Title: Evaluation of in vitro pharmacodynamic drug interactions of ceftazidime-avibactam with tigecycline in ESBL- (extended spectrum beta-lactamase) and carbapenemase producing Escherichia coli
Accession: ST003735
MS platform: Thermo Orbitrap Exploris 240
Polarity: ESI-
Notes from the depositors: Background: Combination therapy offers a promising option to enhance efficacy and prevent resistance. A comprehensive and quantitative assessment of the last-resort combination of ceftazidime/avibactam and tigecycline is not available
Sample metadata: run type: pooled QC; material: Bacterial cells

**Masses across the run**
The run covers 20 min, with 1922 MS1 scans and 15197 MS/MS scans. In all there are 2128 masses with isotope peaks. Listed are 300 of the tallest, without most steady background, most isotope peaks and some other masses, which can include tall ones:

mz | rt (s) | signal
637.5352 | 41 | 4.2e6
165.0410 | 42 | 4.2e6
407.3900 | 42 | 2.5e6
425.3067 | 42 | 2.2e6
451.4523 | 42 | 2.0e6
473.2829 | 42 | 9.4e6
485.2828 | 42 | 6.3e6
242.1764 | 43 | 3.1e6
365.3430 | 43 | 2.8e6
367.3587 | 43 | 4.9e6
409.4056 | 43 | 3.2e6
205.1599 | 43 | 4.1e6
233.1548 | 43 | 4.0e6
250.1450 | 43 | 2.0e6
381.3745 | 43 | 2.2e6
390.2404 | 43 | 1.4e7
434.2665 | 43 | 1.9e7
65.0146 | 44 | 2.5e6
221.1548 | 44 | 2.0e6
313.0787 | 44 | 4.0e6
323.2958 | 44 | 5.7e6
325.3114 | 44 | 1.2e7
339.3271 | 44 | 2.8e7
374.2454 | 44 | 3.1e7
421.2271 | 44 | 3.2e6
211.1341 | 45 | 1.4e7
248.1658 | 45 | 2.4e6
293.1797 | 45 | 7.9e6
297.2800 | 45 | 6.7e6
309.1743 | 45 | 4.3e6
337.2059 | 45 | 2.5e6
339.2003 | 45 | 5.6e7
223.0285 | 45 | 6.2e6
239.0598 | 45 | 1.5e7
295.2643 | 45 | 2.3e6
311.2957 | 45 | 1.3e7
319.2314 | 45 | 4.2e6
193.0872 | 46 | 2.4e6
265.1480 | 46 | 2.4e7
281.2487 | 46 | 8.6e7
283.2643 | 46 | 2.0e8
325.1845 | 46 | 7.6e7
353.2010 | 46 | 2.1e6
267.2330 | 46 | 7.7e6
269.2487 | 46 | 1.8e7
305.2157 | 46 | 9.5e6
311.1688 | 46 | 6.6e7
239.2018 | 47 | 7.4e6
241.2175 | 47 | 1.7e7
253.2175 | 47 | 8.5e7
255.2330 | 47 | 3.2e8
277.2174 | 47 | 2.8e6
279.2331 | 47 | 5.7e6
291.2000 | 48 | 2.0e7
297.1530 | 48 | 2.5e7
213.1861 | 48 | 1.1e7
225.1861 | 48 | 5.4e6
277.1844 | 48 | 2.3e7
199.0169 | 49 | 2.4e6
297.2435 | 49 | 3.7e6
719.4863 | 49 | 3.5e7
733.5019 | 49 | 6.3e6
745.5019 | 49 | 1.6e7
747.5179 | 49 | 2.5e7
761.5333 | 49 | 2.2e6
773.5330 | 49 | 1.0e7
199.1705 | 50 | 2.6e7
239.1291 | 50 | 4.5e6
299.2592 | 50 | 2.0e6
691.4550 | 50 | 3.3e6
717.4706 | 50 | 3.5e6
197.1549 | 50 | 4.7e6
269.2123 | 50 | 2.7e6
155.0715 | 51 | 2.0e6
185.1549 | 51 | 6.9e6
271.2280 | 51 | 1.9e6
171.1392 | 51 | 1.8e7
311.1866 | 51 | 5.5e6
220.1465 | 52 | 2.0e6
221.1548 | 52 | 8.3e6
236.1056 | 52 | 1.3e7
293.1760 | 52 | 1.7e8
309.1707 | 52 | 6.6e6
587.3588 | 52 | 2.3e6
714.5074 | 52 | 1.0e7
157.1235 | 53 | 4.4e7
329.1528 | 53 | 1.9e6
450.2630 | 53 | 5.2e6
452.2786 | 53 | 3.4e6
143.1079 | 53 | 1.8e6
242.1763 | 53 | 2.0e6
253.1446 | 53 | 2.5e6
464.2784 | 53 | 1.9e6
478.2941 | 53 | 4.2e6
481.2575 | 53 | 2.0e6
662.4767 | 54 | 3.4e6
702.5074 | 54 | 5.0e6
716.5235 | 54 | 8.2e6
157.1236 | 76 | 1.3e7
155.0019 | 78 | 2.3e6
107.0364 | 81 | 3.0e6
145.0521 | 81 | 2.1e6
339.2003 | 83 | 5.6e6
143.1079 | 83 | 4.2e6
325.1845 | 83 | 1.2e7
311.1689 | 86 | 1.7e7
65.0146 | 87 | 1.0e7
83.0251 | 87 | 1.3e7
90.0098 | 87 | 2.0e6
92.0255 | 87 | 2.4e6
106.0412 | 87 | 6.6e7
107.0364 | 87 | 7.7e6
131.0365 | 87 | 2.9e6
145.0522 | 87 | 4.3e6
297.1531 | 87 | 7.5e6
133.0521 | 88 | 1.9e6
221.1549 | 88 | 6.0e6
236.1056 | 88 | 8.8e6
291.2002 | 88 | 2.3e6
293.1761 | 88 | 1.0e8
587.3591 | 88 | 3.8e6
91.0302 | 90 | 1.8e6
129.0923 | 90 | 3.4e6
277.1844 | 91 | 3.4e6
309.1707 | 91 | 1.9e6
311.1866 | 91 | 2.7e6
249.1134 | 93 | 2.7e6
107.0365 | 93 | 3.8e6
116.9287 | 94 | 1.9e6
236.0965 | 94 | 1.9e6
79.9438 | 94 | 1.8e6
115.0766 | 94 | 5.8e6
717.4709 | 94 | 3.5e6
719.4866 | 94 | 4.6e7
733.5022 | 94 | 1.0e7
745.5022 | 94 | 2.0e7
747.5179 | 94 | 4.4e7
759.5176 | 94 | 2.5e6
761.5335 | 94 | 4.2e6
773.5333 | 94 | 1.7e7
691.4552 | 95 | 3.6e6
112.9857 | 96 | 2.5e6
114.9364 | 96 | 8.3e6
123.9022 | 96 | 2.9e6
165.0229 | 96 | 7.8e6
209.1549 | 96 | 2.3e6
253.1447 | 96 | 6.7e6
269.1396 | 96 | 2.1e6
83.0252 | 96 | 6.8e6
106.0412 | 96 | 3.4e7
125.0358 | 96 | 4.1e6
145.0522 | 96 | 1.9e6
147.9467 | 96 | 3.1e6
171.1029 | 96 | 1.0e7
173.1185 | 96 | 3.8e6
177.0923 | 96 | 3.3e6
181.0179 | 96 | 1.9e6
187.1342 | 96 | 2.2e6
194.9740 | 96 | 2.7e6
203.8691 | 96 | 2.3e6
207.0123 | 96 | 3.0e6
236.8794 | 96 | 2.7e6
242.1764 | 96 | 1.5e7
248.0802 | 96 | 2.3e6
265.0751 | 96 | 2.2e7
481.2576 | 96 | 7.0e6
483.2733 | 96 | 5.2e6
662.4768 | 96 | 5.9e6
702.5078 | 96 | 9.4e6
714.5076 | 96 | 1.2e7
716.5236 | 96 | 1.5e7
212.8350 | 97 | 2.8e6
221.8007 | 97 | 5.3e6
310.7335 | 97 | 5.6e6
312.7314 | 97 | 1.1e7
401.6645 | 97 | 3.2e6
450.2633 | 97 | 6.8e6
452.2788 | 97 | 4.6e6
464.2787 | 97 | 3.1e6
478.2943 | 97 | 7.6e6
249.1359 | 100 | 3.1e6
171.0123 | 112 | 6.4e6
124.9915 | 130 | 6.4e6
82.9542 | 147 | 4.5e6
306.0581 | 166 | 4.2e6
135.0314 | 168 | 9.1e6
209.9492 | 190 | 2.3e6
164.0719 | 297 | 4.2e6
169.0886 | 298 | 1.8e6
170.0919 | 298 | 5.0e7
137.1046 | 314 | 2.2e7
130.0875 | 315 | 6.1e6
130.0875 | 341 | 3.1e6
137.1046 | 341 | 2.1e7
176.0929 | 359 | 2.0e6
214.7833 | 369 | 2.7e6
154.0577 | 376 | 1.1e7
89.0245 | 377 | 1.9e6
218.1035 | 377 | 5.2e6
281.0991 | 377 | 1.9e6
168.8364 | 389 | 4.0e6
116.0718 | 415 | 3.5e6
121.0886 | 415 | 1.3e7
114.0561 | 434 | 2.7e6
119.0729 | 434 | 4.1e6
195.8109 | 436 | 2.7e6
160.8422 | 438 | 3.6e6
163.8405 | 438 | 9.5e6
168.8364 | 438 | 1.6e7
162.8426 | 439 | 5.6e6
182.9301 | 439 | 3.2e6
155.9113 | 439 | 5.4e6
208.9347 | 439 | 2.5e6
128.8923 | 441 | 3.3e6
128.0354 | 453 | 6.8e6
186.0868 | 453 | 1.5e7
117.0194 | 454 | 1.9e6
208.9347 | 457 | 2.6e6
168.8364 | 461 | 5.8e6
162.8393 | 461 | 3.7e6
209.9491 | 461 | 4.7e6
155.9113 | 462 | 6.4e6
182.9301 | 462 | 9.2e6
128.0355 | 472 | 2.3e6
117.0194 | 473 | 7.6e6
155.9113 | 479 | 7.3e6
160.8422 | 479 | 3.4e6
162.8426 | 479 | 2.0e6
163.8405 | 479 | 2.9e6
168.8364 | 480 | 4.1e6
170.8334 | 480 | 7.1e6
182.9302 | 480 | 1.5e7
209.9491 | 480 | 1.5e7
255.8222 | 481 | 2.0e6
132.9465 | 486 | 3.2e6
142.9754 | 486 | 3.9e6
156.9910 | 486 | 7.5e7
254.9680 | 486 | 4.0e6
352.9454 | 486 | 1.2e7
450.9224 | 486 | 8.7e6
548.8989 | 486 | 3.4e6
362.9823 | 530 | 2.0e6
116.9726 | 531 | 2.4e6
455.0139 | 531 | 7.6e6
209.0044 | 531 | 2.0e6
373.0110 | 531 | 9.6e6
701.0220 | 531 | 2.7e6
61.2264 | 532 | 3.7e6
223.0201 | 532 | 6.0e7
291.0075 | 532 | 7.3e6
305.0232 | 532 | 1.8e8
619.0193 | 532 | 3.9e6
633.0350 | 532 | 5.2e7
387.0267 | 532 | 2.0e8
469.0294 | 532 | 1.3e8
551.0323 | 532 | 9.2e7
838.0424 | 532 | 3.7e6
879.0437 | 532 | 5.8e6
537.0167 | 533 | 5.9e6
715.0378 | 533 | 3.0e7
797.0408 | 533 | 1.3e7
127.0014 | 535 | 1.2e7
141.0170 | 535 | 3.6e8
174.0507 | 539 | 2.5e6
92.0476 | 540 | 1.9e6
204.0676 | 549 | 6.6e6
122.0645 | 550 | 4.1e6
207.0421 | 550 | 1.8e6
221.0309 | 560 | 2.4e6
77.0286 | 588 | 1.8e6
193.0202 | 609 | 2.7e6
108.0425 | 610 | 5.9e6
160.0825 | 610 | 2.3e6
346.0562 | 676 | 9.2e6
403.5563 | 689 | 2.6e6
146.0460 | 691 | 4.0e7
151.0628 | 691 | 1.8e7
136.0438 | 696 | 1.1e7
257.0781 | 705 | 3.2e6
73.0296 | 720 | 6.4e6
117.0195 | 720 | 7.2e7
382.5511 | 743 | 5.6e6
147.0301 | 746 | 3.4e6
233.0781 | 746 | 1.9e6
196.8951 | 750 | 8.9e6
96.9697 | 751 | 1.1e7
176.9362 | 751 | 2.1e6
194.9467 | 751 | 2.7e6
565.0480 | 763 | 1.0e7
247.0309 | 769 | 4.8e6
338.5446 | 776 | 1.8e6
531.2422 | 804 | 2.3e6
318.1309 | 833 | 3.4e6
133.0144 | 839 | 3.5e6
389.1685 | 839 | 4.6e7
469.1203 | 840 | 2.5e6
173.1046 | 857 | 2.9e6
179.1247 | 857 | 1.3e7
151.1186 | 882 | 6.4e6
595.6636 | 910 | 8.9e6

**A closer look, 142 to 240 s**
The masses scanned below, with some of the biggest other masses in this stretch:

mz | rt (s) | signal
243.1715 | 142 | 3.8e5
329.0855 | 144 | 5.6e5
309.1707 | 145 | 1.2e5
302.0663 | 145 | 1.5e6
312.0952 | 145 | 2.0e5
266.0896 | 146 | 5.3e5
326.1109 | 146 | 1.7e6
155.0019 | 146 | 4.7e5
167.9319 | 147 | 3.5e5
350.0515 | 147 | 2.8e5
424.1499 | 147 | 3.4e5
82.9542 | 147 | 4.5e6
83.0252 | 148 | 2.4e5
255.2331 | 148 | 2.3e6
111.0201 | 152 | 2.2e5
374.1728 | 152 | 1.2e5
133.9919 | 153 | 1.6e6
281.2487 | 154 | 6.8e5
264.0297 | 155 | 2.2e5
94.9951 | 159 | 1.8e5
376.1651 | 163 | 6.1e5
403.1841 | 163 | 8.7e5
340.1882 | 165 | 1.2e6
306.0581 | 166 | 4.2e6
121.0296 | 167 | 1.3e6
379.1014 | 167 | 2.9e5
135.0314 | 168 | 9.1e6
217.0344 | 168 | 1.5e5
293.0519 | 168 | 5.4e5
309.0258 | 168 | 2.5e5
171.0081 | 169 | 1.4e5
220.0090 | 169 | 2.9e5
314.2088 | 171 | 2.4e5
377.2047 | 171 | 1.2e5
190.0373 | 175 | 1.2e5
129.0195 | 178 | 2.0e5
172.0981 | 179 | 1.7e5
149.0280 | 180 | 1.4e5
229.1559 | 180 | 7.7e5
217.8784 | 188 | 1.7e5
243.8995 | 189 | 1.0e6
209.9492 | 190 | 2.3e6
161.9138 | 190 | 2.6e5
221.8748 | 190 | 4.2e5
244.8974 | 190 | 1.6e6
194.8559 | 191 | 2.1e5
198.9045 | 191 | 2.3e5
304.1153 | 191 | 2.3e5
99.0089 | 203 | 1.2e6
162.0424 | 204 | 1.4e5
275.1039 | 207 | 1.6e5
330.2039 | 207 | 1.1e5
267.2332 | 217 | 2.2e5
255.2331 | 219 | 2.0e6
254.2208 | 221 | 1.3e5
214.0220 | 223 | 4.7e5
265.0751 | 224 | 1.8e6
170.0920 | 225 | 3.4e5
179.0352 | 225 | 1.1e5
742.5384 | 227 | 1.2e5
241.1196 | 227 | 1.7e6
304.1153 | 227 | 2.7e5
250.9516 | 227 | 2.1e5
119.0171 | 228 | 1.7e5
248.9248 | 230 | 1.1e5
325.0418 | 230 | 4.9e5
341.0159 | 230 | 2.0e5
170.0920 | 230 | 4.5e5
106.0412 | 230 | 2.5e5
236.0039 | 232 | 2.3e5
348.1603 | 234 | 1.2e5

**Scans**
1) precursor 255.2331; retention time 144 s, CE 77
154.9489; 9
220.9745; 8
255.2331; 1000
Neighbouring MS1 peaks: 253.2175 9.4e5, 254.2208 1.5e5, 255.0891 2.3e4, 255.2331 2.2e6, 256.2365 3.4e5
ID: Ion formula C16H31O2-; adduct and structure open. A better scan would help confirm this.

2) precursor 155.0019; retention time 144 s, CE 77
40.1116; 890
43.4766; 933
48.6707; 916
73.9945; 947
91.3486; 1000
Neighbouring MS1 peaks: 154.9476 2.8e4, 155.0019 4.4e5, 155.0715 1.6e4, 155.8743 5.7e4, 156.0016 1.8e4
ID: Best ion formula, uncertain: C3H7O5S-. A better scan would help confirm this. Much of the strong signal is not assigned to this ion.

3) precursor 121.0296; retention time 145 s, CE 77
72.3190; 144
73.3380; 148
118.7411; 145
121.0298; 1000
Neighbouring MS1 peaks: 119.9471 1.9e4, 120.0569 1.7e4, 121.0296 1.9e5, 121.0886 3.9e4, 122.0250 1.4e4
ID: Ion formula C7H5O2-; adduct and structure open. A better scan would help confirm this.

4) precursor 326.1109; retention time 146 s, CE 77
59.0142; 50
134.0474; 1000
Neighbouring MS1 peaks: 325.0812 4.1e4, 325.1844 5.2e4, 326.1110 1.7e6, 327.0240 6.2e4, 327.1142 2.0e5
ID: Likely Adenosine, Nc1ncnc2c1ncn2C1OC(CO)C(O)C1O (C10H13N5O4, [M+CH3COO]-). (p = 0.72). Class: Purine nucleosides.
Structure candidates for C10H13N5O4 [M+CH3COO]-, most likely first:
- Adenosine, Nc1ncnc2c1ncn2C1OC(CO)C(O)C1O, p=72%
- not listed, p=28%
Assigned peaks:
- m/z 59.0142 C2H3O2-
- m/z 134.0474 C5H4N5- deprotonated adenine

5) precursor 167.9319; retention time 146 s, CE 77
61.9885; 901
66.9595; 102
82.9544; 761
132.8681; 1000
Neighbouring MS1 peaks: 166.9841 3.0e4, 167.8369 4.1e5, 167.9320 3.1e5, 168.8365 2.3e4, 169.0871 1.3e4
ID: Likely inorganic or metal-containing ion. (p = 0.80) The spectrum may be mixed.

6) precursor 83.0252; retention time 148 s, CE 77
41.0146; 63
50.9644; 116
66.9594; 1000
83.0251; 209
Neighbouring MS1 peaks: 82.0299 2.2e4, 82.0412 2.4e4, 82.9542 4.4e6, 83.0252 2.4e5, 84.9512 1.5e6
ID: Ion formula C3H3N2O-; adduct and structure open. A better scan would help confirm this. The spectrum may be mixed.

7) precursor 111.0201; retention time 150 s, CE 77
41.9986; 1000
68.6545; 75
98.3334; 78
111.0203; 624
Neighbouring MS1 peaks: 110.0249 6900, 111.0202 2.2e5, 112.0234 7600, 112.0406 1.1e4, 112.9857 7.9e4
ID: Ion formula C4H3N2O2-; adduct and structure open. A better scan would help confirm this. (p = 0.98).
Assigned peaks:
- m/z 41.9986 CNO- (loss of C3H3NO)
- m/z 111.0203 C4H3N2O2- (precursor)

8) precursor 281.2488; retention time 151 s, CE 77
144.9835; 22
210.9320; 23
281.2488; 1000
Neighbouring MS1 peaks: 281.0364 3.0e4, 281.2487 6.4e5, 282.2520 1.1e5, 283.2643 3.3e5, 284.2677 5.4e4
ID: Ion formula C18H33O2-; adduct and structure open. A better scan would help confirm this.

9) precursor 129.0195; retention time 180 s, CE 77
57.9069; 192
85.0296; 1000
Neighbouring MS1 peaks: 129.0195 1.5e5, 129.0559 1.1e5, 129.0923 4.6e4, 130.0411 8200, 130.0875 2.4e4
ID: C5H5O4-; most likely C5H6O4 as [M-H]-. No structure assigned. A better scan would help confirm this. (p = 0.92) The spectrum may be mixed.
Structure candidates for C5H6O4 [M-H]-, most likely first:
- Monomethyl fumarate, COC(=O)C=CC(=O)O, p=27%
- Citraconic acid, CC(=CC(=O)O)C(=O)O, p=8%
- O=C1CCC(C(=O)O)O1, p=3%
- 2-(4-oxooxetan-2-yl)acetic acid, O=C(O)CC1CC(=O)O1, p=3%
- not listed, p=59%
Assigned peaks:
- m/z 85.0296 C4H5O2- (loss of CO2)

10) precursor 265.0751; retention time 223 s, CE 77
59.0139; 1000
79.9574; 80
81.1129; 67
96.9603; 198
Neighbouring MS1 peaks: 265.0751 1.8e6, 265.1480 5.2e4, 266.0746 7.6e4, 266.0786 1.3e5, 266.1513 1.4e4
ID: Best ion formula, uncertain: C10H17O6S-. A better scan would help confirm this. (p = 0.87).
Assigned peaks:
- m/z 59.0139 C2H3O2-
- m/z 96.9603 HO4S-

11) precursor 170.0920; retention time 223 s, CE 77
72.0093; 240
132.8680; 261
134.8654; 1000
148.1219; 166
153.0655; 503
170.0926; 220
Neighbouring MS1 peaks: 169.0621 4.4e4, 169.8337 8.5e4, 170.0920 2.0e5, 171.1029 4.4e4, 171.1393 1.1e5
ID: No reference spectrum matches. Formula: undetermined. Precursor loses NH3 to 153.0655.

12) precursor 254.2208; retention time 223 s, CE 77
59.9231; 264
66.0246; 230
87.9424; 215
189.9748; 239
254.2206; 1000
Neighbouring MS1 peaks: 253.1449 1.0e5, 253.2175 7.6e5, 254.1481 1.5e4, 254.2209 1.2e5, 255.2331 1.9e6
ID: Ion formula C16H29O2-; adduct and structure open. What was isolated is the M+1 isotope of that ion.

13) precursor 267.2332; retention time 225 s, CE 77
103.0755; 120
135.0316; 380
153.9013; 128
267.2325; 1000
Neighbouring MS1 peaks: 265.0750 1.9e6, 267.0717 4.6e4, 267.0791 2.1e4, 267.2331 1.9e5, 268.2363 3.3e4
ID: Best ion formula, uncertain: C17H31O2-.

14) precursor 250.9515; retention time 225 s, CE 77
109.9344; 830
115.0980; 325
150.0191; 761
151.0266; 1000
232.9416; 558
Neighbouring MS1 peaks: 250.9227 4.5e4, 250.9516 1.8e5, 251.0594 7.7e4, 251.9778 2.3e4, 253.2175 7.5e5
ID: Likely inorganic or metal-containing ion. A better scan would help confirm this. (p = 0.78)

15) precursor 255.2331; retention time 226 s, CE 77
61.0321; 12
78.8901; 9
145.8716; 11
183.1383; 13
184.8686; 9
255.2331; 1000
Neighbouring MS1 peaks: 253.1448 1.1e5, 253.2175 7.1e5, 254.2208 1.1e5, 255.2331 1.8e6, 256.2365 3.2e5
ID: Ion formula C16H31O2-; adduct and structure open. Possibly formed in the source.

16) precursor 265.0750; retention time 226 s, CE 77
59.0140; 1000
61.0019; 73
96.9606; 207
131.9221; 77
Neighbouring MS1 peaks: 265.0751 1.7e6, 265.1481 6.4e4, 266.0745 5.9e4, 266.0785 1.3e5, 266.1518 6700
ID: Best ion formula, uncertain: C10H17O6S-. (p = 0.89).
Assigned peaks:
- m/z 59.0140 C2H3O2-
- m/z 96.9606 HO4S-

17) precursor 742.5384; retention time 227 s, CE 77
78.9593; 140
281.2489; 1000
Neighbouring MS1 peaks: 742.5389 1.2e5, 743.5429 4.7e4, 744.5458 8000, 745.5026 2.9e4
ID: C41H77NO8P-; most likely C41H78NO8P as [M-H]-. No structure assigned. (p = 0.86). Class: Glycerophospholipids.
Assigned peaks:
- m/z 78.9593 O3P-
- m/z 281.2489 C18H33O2-

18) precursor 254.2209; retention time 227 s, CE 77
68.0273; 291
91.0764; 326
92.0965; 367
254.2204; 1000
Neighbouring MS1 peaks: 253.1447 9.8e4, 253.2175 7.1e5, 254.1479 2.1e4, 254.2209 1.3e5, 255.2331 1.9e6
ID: C16H29O2-; most likely C16H30O2 as [M-H]-. No structure assigned. What was isolated is the M+1 isotope of that ion. (p = 0.71)

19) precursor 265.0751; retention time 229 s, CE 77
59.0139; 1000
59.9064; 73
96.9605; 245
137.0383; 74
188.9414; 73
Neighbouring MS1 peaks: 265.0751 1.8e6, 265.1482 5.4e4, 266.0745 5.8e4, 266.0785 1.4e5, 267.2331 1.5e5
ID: Best ion formula, uncertain: C10H17O6S-. (p = 0.52).
Assigned peaks:
- m/z 59.0139 C2H3O2-
- m/z 96.9605 HO4S-

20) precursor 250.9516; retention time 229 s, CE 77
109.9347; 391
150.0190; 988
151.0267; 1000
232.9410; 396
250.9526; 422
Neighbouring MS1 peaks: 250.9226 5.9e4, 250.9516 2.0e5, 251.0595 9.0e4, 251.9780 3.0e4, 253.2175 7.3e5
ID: Likely inorganic or metal-containing ion. A better scan would help confirm this. (p = 0.78)

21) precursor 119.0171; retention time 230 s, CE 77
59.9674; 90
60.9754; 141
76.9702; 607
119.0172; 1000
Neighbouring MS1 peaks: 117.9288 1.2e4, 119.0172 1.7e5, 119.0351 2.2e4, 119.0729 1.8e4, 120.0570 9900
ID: Best ion formula, uncertain: C4H7O2S-. (p = 0.51). Class: Sulfonyls.
Assigned peaks:
- m/z 60.9754 CHOS- (loss of C3H6O)
- m/z 76.9702 CHO2S- (loss of C3H6)
- m/z 119.0172 C4H7O2S- (precursor)

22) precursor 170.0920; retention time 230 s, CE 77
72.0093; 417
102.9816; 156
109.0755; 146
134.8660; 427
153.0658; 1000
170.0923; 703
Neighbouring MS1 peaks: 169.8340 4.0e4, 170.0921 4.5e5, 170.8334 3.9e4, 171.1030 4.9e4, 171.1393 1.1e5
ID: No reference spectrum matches. Formula: undetermined. Precursor loses NH3 to 153.0658.

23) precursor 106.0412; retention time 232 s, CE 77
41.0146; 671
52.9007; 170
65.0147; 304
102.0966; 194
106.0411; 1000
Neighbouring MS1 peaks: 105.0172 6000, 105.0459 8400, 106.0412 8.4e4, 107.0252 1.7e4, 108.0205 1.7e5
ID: C5H4N3-; most likely C5H5N3 as [M-H]-. No structure assigned. (p = 0.86).
Assigned peaks:
- m/z 65.0147 C3HN2- (loss of C2H3N)
- m/z 106.0411 C5H4N3- (precursor)

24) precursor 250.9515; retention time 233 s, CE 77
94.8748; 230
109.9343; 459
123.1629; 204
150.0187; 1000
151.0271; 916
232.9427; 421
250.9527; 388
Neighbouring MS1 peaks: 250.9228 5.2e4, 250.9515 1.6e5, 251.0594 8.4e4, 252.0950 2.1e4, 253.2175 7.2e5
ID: Likely inorganic or metal-containing ion. A better scan would help confirm this. (p = 0.78) The spectrum may be mixed.

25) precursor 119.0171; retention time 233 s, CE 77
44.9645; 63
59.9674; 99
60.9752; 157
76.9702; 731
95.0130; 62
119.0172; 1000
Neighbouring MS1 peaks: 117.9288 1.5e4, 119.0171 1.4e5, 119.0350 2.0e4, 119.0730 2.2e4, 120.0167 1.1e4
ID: Best ion formula, uncertain: C4H7O2S-. (p = 0.51). Class: Sulfonyls.
Assigned peaks:
- m/z 60.9752 CHOS- (loss of C3H6O)
- m/z 76.9702 CHO2S- (loss of C3H6)
- m/z 119.0172 C4H7O2S- (precursor)

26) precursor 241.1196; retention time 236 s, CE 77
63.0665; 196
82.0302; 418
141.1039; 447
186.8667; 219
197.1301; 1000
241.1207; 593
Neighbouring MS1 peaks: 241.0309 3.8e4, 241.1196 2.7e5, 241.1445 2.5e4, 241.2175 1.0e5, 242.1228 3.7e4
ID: [M-H]- of C11H18N2O4; a weak lead is PyroglutamylIsoleucine, CCC(C)C(NC(=O)C1CCC(=O)N1)C(=O)O or something close to it. (p = 0.54).
Assigned peaks:
- m/z 82.0302 C4H4NO-
- m/z 141.1039 C7H13N2O-
- m/z 197.1301 C10H17N2O2- (loss of CO2)
- m/z 241.1207 C11H17N2O4- (precursor)

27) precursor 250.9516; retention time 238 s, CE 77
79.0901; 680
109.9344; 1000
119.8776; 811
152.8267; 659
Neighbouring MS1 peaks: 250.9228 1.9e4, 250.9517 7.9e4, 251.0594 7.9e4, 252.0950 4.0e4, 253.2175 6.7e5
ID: Likely inorganic or metal-containing ion. (p = 0.65) The spectrum may be mixed.

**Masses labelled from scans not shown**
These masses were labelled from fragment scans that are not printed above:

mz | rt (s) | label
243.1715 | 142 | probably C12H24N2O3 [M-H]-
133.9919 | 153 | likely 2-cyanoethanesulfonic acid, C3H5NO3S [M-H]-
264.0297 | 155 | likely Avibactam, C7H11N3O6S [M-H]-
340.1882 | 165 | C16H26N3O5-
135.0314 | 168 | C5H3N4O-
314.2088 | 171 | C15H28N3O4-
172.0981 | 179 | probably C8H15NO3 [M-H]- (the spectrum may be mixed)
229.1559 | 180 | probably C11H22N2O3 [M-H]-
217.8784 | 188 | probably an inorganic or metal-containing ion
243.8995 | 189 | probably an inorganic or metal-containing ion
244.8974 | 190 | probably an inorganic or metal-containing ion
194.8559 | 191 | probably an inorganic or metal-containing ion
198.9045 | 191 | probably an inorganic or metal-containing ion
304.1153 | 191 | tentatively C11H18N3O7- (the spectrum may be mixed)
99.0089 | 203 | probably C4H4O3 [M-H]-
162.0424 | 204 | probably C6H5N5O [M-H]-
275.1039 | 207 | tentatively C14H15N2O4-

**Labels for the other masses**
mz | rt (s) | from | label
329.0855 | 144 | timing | probably [M+NO3]- of the molecule that gives 326.1109 (likely Adenosine)
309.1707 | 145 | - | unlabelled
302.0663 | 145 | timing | probably [M+Cl]- of the molecule that gives 326.1109 (likely Adenosine)
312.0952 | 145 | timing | probably [M+HCOO]- of the molecule that gives 326.1109 (likely Adenosine)
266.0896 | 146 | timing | probably [M-H]- of the molecule that gives 326.1109 (likely Adenosine)
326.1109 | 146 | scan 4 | likely Adenosine, C10H13N5O4 [M+CH3COO]-
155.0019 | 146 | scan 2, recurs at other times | tentatively C3H7O5S- (the spectrum may be mixed) (perhaps background, or a peak's tail)
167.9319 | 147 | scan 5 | probably an inorganic or metal-containing ion
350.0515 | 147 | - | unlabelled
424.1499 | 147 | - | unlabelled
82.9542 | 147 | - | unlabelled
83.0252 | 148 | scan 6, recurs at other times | probably C3H3N2O- (the spectrum may be mixed) (perhaps background, or a peak's tail)
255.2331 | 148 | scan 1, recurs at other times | probably C16H31O2- (perhaps background, or a peak's tail)
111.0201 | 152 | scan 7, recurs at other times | probably C4H3N2O2- (perhaps background, or a peak's tail)
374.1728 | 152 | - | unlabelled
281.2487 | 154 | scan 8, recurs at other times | probably C18H33O2- (perhaps background, or a peak's tail)
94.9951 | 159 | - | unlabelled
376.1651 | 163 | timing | probably [M+Cl]- of the molecule that gives 340.1882 (C16H27N3O5)
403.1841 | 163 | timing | probably [M+NO3]- of the molecule that gives 340.1882 (C16H27N3O5)
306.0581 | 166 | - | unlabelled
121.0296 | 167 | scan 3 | probably C7H5O2-
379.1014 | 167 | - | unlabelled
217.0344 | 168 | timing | probably [M-H+CH3COONa]- of the molecule that gives 135.0314 (C5H4N4O)
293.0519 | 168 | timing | probably [2M+Na-2H]- of the molecule that gives 135.0314 (C5H4N4O)
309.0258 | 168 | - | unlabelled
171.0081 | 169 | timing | probably [M+Cl]- of the molecule that gives 135.0314 (C5H4N4O)
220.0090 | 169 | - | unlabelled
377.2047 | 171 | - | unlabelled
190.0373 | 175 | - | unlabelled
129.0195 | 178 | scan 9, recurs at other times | probably C5H6O4 [M-H]- (the spectrum may be mixed) (perhaps background, or a peak's tail)
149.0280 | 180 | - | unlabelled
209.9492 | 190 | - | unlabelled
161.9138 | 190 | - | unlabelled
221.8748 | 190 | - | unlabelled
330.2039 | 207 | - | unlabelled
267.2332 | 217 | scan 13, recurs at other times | tentatively C17H31O2- (perhaps background, or a peak's tail)
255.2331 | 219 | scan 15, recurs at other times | probably C16H31O2- (perhaps background, or a peak's tail)
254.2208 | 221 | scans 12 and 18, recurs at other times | perhaps an isotope peak of C16H29O2- (perhaps background, or a peak's tail)
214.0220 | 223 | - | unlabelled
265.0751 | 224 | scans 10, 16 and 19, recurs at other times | tentatively C10H17O6S- (perhaps background, or a peak's tail)
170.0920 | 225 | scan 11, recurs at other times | unlabelled (perhaps background, or a peak's tail)
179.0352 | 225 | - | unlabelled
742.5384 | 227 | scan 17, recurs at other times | probably C41H78NO8P [M-H]- (perhaps background, or a peak's tail)
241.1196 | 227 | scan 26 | tentatively PyroglutamylIsoleucine or an isomer, C11H18N2O4 [M-H]-
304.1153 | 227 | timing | probably [M+NO3]- of the molecule that gives 241.1196 (tentatively PyroglutamylIsoleucine or an isomer)
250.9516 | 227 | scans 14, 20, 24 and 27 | probably an inorganic or metal-containing ion
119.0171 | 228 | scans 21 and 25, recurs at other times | tentatively C4H7O2S- (perhaps background, or a peak's tail)
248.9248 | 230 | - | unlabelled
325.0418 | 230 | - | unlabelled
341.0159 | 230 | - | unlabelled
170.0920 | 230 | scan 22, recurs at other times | unlabelled (perhaps background, or a peak's tail)
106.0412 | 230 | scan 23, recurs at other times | probably C5H5N3 [M-H]- (perhaps background, or a peak's tail)
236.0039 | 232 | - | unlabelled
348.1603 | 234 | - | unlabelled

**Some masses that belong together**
- At 146 s, 5 masses probably come from one molecule, likely Adenosine (C10H13N5O4): 326.1109 [M+CH3COO]-, 266.0896 [M-H]-, 312.0952 [M+HCOO]-, 302.0663 [M+Cl]- and 329.0855 [M+NO3]-.
- At 165 s, 3 masses probably come from one molecule, C16H27N3O5: 340.1882 [M-H]-, 376.1651 [M+Cl]- and 403.1841 [M+NO3]-.
- At 168 s, 4 masses probably come from one molecule, C5H4N4O: 135.0314 [M-H]-, 171.0081 [M+Cl]-, 217.0344 [M-H+CH3COONa]- and 293.0519 [2M+Na-2H]-.
- At 227 s, 2 masses probably come from one molecule, tentatively PyroglutamylIsoleucine or an isomer (C11H18N2O4): 241.1196 [M-H]- and 304.1153 [M+NO3]-.